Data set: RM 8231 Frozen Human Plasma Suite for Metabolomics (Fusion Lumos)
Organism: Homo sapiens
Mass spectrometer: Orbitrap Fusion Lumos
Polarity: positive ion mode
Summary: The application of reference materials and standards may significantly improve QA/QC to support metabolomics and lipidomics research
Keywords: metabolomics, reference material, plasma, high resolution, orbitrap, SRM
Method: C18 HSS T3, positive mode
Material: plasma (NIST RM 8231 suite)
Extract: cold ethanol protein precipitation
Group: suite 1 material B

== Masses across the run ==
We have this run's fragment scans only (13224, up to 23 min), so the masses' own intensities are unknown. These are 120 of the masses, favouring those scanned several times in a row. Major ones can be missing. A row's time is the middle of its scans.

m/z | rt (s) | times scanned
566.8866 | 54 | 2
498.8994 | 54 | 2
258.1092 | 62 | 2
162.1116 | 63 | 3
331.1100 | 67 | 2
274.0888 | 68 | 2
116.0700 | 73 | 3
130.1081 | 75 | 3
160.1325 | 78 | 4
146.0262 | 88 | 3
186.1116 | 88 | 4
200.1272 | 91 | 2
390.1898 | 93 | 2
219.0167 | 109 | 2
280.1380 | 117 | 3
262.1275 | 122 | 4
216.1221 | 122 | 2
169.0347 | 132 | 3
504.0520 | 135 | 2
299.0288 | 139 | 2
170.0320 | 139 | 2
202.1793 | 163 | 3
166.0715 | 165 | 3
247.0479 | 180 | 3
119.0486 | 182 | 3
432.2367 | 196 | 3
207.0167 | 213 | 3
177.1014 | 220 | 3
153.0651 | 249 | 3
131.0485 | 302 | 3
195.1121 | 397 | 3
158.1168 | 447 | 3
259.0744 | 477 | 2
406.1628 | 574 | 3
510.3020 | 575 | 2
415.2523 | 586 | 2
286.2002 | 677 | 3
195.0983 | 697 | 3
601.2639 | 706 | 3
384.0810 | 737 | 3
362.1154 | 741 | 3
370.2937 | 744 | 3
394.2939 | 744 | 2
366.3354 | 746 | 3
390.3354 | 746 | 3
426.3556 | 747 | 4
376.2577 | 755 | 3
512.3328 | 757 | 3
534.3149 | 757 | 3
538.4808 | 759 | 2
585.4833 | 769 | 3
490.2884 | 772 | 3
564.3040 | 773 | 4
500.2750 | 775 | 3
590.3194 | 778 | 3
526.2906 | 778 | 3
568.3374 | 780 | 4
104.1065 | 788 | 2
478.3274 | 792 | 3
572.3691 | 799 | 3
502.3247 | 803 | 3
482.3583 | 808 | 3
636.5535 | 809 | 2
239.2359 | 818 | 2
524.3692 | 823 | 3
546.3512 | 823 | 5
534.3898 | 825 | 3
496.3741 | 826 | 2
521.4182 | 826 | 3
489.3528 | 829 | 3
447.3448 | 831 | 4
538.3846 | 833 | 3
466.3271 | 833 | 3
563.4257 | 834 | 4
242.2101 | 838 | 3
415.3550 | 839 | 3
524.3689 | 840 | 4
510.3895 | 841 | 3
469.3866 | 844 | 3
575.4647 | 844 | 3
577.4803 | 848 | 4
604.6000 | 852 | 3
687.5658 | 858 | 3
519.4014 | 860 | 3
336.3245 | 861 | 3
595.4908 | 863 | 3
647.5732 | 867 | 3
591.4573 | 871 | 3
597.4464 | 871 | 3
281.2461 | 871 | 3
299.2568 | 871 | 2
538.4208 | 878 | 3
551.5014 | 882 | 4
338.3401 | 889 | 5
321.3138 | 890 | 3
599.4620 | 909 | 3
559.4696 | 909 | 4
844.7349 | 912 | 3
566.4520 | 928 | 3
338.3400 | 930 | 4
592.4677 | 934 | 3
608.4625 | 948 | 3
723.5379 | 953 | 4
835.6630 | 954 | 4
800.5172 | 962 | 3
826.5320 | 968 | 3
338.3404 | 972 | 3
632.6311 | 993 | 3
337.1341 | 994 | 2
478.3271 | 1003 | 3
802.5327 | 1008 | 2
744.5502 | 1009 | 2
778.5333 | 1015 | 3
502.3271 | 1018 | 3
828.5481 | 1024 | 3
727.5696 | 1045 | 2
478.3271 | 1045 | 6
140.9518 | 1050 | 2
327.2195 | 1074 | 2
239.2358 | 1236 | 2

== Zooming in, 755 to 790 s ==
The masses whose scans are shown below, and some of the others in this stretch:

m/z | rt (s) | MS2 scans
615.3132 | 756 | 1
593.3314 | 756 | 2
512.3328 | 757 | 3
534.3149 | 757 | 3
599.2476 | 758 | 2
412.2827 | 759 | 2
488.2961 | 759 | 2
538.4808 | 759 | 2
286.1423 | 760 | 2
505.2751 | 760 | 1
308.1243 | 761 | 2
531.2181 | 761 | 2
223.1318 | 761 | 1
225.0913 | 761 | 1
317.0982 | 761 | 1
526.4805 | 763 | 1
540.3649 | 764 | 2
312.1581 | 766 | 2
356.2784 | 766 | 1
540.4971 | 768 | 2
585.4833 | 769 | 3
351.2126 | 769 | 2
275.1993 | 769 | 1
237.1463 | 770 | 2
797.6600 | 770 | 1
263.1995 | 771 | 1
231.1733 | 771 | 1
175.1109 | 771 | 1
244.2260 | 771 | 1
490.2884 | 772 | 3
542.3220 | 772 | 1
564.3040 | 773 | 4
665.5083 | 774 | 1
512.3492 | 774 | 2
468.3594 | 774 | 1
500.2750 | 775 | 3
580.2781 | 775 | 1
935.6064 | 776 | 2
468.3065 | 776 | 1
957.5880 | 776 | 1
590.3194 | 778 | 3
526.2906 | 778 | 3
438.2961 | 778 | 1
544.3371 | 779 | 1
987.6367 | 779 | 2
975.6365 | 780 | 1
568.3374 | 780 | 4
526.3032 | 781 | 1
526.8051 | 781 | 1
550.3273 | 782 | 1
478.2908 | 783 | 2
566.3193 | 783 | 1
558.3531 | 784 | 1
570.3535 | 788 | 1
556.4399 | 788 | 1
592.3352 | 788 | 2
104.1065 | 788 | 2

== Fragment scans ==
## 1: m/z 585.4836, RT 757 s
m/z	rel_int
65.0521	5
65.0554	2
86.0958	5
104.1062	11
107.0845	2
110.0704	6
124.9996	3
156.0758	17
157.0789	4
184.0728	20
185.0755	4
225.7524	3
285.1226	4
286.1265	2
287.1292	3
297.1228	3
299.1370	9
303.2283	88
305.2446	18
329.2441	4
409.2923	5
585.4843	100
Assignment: Small ions: 156.0758 C6H10N3O2+, 110.0704 C5H8N3+, 104.1062 C5H14NO+, 86.0958 C5H12N+. Formula: undetermined. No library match.

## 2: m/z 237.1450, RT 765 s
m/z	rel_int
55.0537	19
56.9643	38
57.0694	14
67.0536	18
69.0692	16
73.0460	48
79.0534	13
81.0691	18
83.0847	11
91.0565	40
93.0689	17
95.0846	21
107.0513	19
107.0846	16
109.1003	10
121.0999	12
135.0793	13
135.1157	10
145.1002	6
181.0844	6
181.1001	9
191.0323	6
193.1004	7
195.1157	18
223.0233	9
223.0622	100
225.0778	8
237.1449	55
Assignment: Reads as siloxane background ion.

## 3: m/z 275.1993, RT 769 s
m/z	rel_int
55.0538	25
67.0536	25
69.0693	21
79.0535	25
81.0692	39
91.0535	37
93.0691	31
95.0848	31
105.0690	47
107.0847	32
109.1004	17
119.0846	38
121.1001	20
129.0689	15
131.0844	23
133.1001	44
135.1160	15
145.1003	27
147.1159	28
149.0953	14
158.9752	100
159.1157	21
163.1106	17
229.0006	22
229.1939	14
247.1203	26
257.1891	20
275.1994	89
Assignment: Composition C18H27O2+; not identified further.
Peaks:
  m/z 55.0538 C4H7+
  m/z 67.0536 C5H7+
  m/z 69.0693 C5H9+
  m/z 79.0535 C6H7+
  m/z 81.0692 C6H9+
  m/z 91.0535 C7H7+
  m/z 93.0691 C7H9+
  m/z 95.0848 C7H11+
  m/z 105.0690 C8H9+
  m/z 107.0847 C8H11+
  m/z 109.1004 C8H13+
  m/z 119.0846 C9H11+
  m/z 121.1001 C9H13+
  m/z 129.0689 C10H9+
  m/z 131.0844 C10H11+
  m/z 133.1001 C10H13+
  m/z 135.1160 C10H15+
  m/z 145.1003 C11H13+
  m/z 147.1159 C11H15+
  m/z 149.0953 C10H13O+
  m/z 159.1157 C12H15+
  m/z 163.1106 C11H15O+
  m/z 229.1939 C17H25+ loss of CH2O2
  m/z 275.1994 precursor

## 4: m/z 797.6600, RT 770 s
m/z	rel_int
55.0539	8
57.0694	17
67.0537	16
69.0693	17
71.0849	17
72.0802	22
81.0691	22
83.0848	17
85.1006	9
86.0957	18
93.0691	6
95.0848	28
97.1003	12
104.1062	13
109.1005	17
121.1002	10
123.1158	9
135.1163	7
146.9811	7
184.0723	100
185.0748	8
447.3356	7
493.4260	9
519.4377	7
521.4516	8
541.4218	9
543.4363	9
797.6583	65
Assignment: Small ions: 135.1163 C10H15+, 123.1158 C9H15+, 121.1002 C9H13+, 109.1005 C8H13+, 104.1062 C5H14NO+, 97.1003 C7H13+, 95.0848 C7H11+, 93.0691 C7H9+, 86.0957 C5H12N+, 85.1006 C6H13+, 83.0848 C6H11+, 81.0691 C6H9+, 72.0802 C4H10N+, 71.0849 C5H11+, 69.0693 C5H9+, 67.0537 C5H7+, 57.0694 C4H9+, 55.0539 C4H7+. Formula: undetermined. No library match.

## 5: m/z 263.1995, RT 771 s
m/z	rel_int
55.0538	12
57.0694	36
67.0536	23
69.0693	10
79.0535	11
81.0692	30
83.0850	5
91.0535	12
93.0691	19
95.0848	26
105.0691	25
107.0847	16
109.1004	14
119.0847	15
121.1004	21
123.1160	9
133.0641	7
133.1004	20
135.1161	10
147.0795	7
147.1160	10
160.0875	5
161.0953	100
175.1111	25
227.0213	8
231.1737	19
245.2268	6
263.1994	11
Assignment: Composition C17H27O2+; not identified further.
Peaks:
  m/z 55.0538 C4H7+
  m/z 57.0694 C4H9+
  m/z 67.0536 C5H7+
  m/z 69.0693 C5H9+
  m/z 79.0535 C6H7+
  m/z 81.0692 C6H9+
  m/z 83.0850 C6H11+
  m/z 91.0535 C7H7+
  m/z 93.0691 C7H9+
  m/z 95.0848 C7H11+
  m/z 105.0691 C8H9+
  m/z 107.0847 C8H11+
  m/z 109.1004 C8H13+
  m/z 119.0847 C9H11+
  m/z 121.1004 C9H13+
  m/z 123.1160 C9H15+
  m/z 133.0641 C9H9O+
  m/z 133.1004 C10H13+
  m/z 135.1161 C10H15+
  m/z 147.0795 C10H11O+
  m/z 147.1160 C11H15+
  m/z 161.0953 C11H13O+
  m/z 175.1111 C12H15O+ loss of C5H12O
  m/z 263.1994 precursor

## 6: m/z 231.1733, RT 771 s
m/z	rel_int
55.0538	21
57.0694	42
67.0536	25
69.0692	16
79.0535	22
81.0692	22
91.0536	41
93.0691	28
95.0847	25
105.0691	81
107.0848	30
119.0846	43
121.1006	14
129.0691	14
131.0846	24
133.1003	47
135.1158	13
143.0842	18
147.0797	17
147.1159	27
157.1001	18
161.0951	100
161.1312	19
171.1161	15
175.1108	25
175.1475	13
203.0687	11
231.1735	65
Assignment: Composition C16H23O+; not identified further. Possibly formed in the source.
Peaks:
  m/z 55.0538 C4H7+
  m/z 57.0694 C4H9+
  m/z 67.0536 C5H7+
  m/z 69.0692 C5H9+
  m/z 79.0535 C6H7+
  m/z 81.0692 C6H9+
  m/z 91.0536 C7H7+
  m/z 93.0691 C7H9+
  m/z 95.0847 C7H11+
  m/z 105.0691 C8H9+
  m/z 107.0848 C8H11+
  m/z 119.0846 C9H11+
  m/z 121.1006 C9H13+
  m/z 129.0691 C10H9+
  m/z 131.0846 C10H11+
  m/z 133.1003 C10H13+ loss of C6H10O
  m/z 135.1158 C10H15+ loss of C6H8O
  m/z 143.0842 C11H11+ loss of C5H12O
  m/z 147.0797 C10H11O+ loss of C6H12
  m/z 147.1159 C11H15+ loss of C5H8O
  m/z 157.1001 C12H13+ loss of C4H10O
  m/z 161.0951 C11H13O+ loss of C5H10
  m/z 161.1312 C12H17+ loss of C4H6O
  m/z 171.1161 C13H15+ loss of C3H8O
  m/z 175.1108 C12H15O+ loss of C4H8
  m/z 175.1475 C13H19+ loss of C3H4O
  m/z 231.1735 precursor

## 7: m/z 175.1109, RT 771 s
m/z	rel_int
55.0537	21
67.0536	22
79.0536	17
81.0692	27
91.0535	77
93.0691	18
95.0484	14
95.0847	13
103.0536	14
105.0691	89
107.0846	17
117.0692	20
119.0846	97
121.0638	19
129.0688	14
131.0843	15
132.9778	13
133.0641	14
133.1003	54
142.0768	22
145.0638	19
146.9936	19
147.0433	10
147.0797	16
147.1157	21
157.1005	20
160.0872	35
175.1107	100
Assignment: Composition C12H15O+; not identified further.
Peaks:
  m/z 55.0537 C4H7+
  m/z 67.0536 C5H7+
  m/z 79.0536 C6H7+ loss of C6H8O
  m/z 81.0692 C6H9+ loss of C6H6O
  m/z 91.0535 C7H7+ loss of C5H8O
  m/z 93.0691 C7H9+ loss of C5H6O
  m/z 95.0484 C6H7O+ loss of C6H8
  m/z 95.0847 C7H11+ loss of C5H4O
  m/z 103.0536 C8H7+ loss of C4H8O
  m/z 105.0691 C8H9+ loss of C4H6O
  m/z 107.0846 C8H11+ loss of C4H4O
  m/z 117.0692 C9H9+ loss of C3H6O
  m/z 119.0846 C9H11+ loss of C3H4O
  m/z 121.0638 C8H9O+ loss of C4H6
  m/z 129.0688 C10H9+ loss of C2H6O
  m/z 131.0843 C10H11+ loss of C2H4O
  m/z 133.0641 C9H9O+ loss of C3H6
  m/z 133.1003 C10H13+ loss of C2H2O
  m/z 142.0768 C11H10+•
  m/z 145.0638 C10H9O+ loss of C2H6
  m/z 147.0797 C10H11O+ loss of C2H4
  m/z 147.1157 C11H15+ loss of CO
  m/z 157.1005 C12H13+ loss of H2O
  m/z 160.0872 C11H12O+•
  m/z 175.1107 precursor

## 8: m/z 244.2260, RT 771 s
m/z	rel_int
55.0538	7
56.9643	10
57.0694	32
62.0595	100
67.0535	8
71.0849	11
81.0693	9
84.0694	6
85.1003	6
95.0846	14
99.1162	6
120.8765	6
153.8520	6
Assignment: [M+H]+ of NAE 12:0, C14H29NO2 (rule-based lipid annotation).
Peaks:
  m/z 55.0538 C4H7+
  m/z 57.0694 C4H9+
  m/z 62.0595 C2H8NO+
  m/z 67.0535 C5H7+
  m/z 71.0849 C5H11+
  m/z 81.0693 C6H9+
  m/z 85.1003 C6H13+
  m/z 95.0846 C7H11+
  m/z 99.1162 C7H15+

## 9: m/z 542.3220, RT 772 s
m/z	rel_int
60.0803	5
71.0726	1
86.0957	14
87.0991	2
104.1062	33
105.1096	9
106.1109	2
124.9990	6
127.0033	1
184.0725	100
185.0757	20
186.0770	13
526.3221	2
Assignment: Level 3: LPC 20:5 | C28H48NO7P | [M+H]+.
Peaks:
  m/z 60.0803 C3H10N+
  m/z 86.0957 C5H12N+
  m/z 104.1062 C5H14NO+
  m/z 124.9990 C2H6O4P+
  m/z 184.0725 C5H15NO4P+

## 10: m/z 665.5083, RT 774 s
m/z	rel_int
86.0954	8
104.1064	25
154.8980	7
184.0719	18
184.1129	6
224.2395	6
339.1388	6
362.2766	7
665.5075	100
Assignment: Small ions: 104.1064 C5H14NO+, 86.0954 C5H12N+. Formula: undetermined. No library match.

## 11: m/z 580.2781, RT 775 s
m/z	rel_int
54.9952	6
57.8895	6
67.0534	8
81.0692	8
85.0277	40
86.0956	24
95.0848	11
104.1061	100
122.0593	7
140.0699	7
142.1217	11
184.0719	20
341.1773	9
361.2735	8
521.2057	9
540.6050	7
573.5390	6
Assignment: Comes out with scan 9, and together they fit one molecule, C28H48NO7P, as [M+H]+ there and [M+K]+ here. So this ion is probably C28H48KNO7P+.
Peaks:
  m/z 67.0534 C5H7+
  m/z 81.0692 C6H9+
  m/z 85.0277 C4H5O2+
  m/z 86.0956 C5H12N+
  m/z 95.0848 C7H11+
  m/z 104.1061 C5H14NO+
  m/z 122.0593 C7H8NO+
  m/z 140.0699 C7H10NO2+
  m/z 142.1217 C8H16NO+

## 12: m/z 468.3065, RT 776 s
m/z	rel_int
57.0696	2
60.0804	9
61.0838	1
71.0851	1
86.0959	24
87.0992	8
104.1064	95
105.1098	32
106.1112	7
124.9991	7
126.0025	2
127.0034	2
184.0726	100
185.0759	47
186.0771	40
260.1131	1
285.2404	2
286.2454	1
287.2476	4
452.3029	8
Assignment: Level 3: LPC 14:0 | C22H46NO7P | [M+H]+.
Peaks:
  m/z 60.0804 C3H10N+
  m/z 86.0959 C5H12N+
  m/z 104.1064 C5H14NO+
  m/z 124.9991 C2H6O4P+
  m/z 184.0726 C5H15NO4P+

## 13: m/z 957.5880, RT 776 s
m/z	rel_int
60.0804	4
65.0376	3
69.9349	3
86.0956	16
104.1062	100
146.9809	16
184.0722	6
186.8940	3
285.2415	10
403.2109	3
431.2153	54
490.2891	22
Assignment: Appears at about the same time as scan 12, and the two masses fit one molecule, C22H46NO7P, as [M+H]+ there and [2M+Na]+ here. That would make the ion C44H92N2NaO14P2+.
Peaks:
  m/z 60.0804 C3H10N+
  m/z 86.0956 C5H12N+
  m/z 104.1062 C5H14NO+
  m/z 146.9809 C2H5NaO4P+

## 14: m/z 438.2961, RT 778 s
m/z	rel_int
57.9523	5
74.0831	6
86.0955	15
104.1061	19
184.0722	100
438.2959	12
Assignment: Likely formula C21H44NO6P ([M+H]+, ion C21H45NO6P+).
Peaks:
  m/z 86.0955 C5H12N+
  m/z 104.1061 C5H14NO+
  m/z 184.0722 C5H15NO4P+
  m/z 438.2959 precursor

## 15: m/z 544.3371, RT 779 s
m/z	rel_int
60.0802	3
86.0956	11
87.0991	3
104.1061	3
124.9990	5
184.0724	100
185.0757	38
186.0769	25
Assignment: lysophosphatidylcholine; LPC 20:4; C28H50NO7P; [M+H]+.
Peaks:
  m/z 86.0956 C5H12N+
  m/z 124.9990 C2H6O4P+
  m/z 184.0724 C5H15NO4P+

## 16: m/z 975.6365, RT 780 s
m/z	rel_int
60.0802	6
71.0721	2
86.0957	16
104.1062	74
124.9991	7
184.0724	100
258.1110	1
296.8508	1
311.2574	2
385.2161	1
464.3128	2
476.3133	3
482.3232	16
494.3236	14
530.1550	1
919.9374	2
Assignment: Small ions: 104.1062 C5H14NO+, 86.0957 C5H12N+, 60.0802 C3H10N+. Formula: undetermined. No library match.

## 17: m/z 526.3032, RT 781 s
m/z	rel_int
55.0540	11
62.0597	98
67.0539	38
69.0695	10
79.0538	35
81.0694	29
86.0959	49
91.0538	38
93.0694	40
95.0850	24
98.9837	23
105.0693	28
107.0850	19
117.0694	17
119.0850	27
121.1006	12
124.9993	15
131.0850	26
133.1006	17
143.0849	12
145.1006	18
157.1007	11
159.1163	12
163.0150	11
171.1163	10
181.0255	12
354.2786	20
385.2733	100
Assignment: Small ions: 143.0849 C11H11+, 133.1006 C10H13+, 131.0850 C10H11+, 121.1006 C9H13+, 119.0850 C9H11+, 117.0694 C9H9+, 107.0850 C8H11+, 105.0693 C8H9+, 95.0850 C7H11+, 93.0694 C7H9+, 91.0538 C7H7+, 86.0959 C5H12N+, 81.0694 C6H9+, 79.0538 C6H7+, 69.0695 C5H9+, 67.0539 C5H7+, 62.0597 C2H8NO+, 55.0540 C4H7+. Formula: undetermined. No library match.

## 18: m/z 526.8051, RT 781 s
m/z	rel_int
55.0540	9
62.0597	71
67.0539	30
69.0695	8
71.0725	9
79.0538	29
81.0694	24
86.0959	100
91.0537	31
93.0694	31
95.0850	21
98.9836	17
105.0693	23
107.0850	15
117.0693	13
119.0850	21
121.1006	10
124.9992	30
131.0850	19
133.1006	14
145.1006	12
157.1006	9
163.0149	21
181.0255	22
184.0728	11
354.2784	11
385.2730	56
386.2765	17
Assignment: Small ions: 145.1006 C11H13+, 133.1006 C10H13+, 131.0850 C10H11+, 121.1006 C9H13+, 119.0850 C9H11+, 117.0693 C9H9+, 107.0850 C8H11+, 105.0693 C8H9+, 95.0850 C7H11+, 93.0694 C7H9+, 91.0537 C7H7+, 86.0959 C5H12N+, 81.0694 C6H9+, 79.0538 C6H7+, 69.0695 C5H9+, 67.0539 C5H7+, 62.0597 C2H8NO+, 55.0540 C4H7+. Formula: undetermined. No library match.

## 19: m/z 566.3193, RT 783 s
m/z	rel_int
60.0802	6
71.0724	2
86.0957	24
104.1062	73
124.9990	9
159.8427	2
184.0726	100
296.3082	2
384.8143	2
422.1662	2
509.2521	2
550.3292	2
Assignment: Appears at about the same time as scan 15, and the two masses fit one molecule, C28H50NO7P, as [M+H]+ there and [M+Na]+ here. That would make the ion C28H50NNaO7P+.
Peaks:
  m/z 60.0802 C3H10N+
  m/z 86.0957 C5H12N+
  m/z 104.1062 C5H14NO+

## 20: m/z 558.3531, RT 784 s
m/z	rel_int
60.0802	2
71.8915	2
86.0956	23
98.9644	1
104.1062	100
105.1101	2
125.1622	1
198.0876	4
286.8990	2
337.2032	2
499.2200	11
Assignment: Probably LPC 21:4, C29H52NO7P, as [M+H]+.
Peaks:
  m/z 86.0956 C5H12N+
  m/z 104.1062 C5H14NO+
  m/z 198.0876 C6H17NO4P+

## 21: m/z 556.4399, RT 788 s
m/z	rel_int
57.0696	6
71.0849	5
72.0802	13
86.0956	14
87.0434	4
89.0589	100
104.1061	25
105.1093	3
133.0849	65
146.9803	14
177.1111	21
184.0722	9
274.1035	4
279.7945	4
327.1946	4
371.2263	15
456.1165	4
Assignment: Composition C28H62NO9+; not identified further.
Peaks:
  m/z 57.0696 C4H9+
  m/z 71.0849 C5H11+
  m/z 89.0589 C4H9O2+
  m/z 133.0849 C6H13O3+
  m/z 177.1111 C8H17O4+

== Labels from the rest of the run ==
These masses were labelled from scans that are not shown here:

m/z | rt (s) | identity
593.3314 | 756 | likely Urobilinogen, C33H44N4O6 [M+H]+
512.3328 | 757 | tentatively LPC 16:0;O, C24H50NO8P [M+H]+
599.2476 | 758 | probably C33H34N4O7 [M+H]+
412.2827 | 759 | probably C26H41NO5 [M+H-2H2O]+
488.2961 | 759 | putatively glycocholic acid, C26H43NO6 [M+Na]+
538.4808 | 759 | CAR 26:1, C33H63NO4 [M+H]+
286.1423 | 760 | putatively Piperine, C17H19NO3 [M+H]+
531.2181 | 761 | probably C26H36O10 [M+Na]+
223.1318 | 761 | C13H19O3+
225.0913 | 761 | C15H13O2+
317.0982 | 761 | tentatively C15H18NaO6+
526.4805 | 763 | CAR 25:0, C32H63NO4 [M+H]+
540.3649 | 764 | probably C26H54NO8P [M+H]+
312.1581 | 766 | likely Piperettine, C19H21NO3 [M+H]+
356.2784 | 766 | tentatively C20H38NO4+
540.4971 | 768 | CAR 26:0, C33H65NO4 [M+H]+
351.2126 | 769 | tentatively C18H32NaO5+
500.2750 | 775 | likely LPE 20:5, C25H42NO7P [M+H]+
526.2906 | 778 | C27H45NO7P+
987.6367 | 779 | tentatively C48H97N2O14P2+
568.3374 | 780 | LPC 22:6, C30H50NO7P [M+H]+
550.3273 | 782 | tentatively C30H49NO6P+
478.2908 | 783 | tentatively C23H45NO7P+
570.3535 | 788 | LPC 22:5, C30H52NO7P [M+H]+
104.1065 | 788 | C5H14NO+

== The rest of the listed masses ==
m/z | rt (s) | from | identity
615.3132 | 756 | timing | probably [M+Na]+ of the molecule that gives 593.3314 (likely Urobilinogen)
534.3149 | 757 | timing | probably [M+Na]+ of the molecule that gives 512.3328 (tentatively LPC 16:0;O)
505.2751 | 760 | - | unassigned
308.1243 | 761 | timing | probably [M+Na]+ of the molecule that gives 286.1423 (putatively Piperine)
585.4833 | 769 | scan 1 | unassigned
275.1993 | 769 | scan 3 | C18H27O2+
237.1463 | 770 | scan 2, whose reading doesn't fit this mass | unassigned
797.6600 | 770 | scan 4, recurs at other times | unassigned (perhaps background, or a peak's tail)
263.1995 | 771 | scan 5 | C17H27O2+
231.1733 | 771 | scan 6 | C16H23O+
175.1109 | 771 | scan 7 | C12H15O+
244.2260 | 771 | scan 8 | NAE 12:0, C14H29NO2 [M+H]+
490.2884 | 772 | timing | probably [M+Na]+ of the molecule that gives 468.3065 (LPC 14:0)
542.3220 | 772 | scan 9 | LPC 20:5, C28H48NO7P [M+H]+
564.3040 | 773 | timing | probably [M+Na]+ of the molecule that gives 542.3220 (LPC 20:5)
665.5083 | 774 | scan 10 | unassigned
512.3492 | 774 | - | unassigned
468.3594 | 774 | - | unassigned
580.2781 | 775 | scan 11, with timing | probably [M+K]+ of the molecule that gives 542.3220 (LPC 20:5)
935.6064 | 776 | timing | probably [2M+H]+ of the molecule that gives 468.3065 (LPC 14:0)
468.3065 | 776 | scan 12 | LPC 14:0, C22H46NO7P [M+H]+
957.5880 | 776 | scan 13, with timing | probably [2M+Na]+ of the molecule that gives 468.3065 (LPC 14:0)
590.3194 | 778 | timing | probably [M+Na]+ of the molecule that gives 568.3374 (LPC 22:6)
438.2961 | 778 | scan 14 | probably C21H44NO6P [M+H]+
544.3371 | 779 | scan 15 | LPC 20:4, C28H50NO7P [M+H]+
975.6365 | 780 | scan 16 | unassigned
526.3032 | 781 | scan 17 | unassigned
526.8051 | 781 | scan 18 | unassigned
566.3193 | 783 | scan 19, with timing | probably [M+Na]+ of the molecule that gives 544.3371 (LPC 20:4)
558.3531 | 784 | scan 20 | likely LPC 21:4, C29H52NO7P [M+H]+
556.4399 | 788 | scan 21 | C28H62NO9+
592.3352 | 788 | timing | probably [M+Na]+ of the molecule that gives 570.3535 (LPC 22:5)

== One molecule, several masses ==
- At 756 s, 2 masses probably come from one molecule, likely Urobilinogen (C33H44N4O6): 593.3314 [M+H]+ and 615.3132 [M+Na]+.
- At 757 s, 2 masses probably come from one molecule, tentatively LPC 16:0;O (C24H50NO8P): 512.3328 [M+H]+ and 534.3149 [M+Na]+.
- At 760 s, 2 masses probably come from one molecule, putatively Piperine (C17H19NO3): 286.1423 [M+H]+ and 308.1243 [M+Na]+.
- At 772 s, 3 masses probably come from one molecule, LPC 20:5 (C28H48NO7P): 542.3220 [M+H]+, 564.3040 [M+Na]+ and 580.2781 [M+K]+.
- At 776 s, 4 masses probably come from one molecule, LPC 14:0 (C22H46NO7P): 468.3065 [M+H]+, 490.2884 [M+Na]+, 935.6064 [2M+H]+ and 957.5880 [2M+Na]+.
- At 779 s, 2 masses probably come from one molecule, LPC 20:4 (C28H50NO7P): 544.3371 [M+H]+ and 566.3193 [M+Na]+.
- At 780 s, 2 masses probably come from one molecule, LPC 22:6 (C30H50NO7P): 568.3374 [M+H]+ and 590.3194 [M+Na]+.
- At 788 s, 2 masses probably come from one molecule, LPC 22:5 (C30H52NO7P): 570.3535 [M+H]+ and 592.3352 [M+Na]+.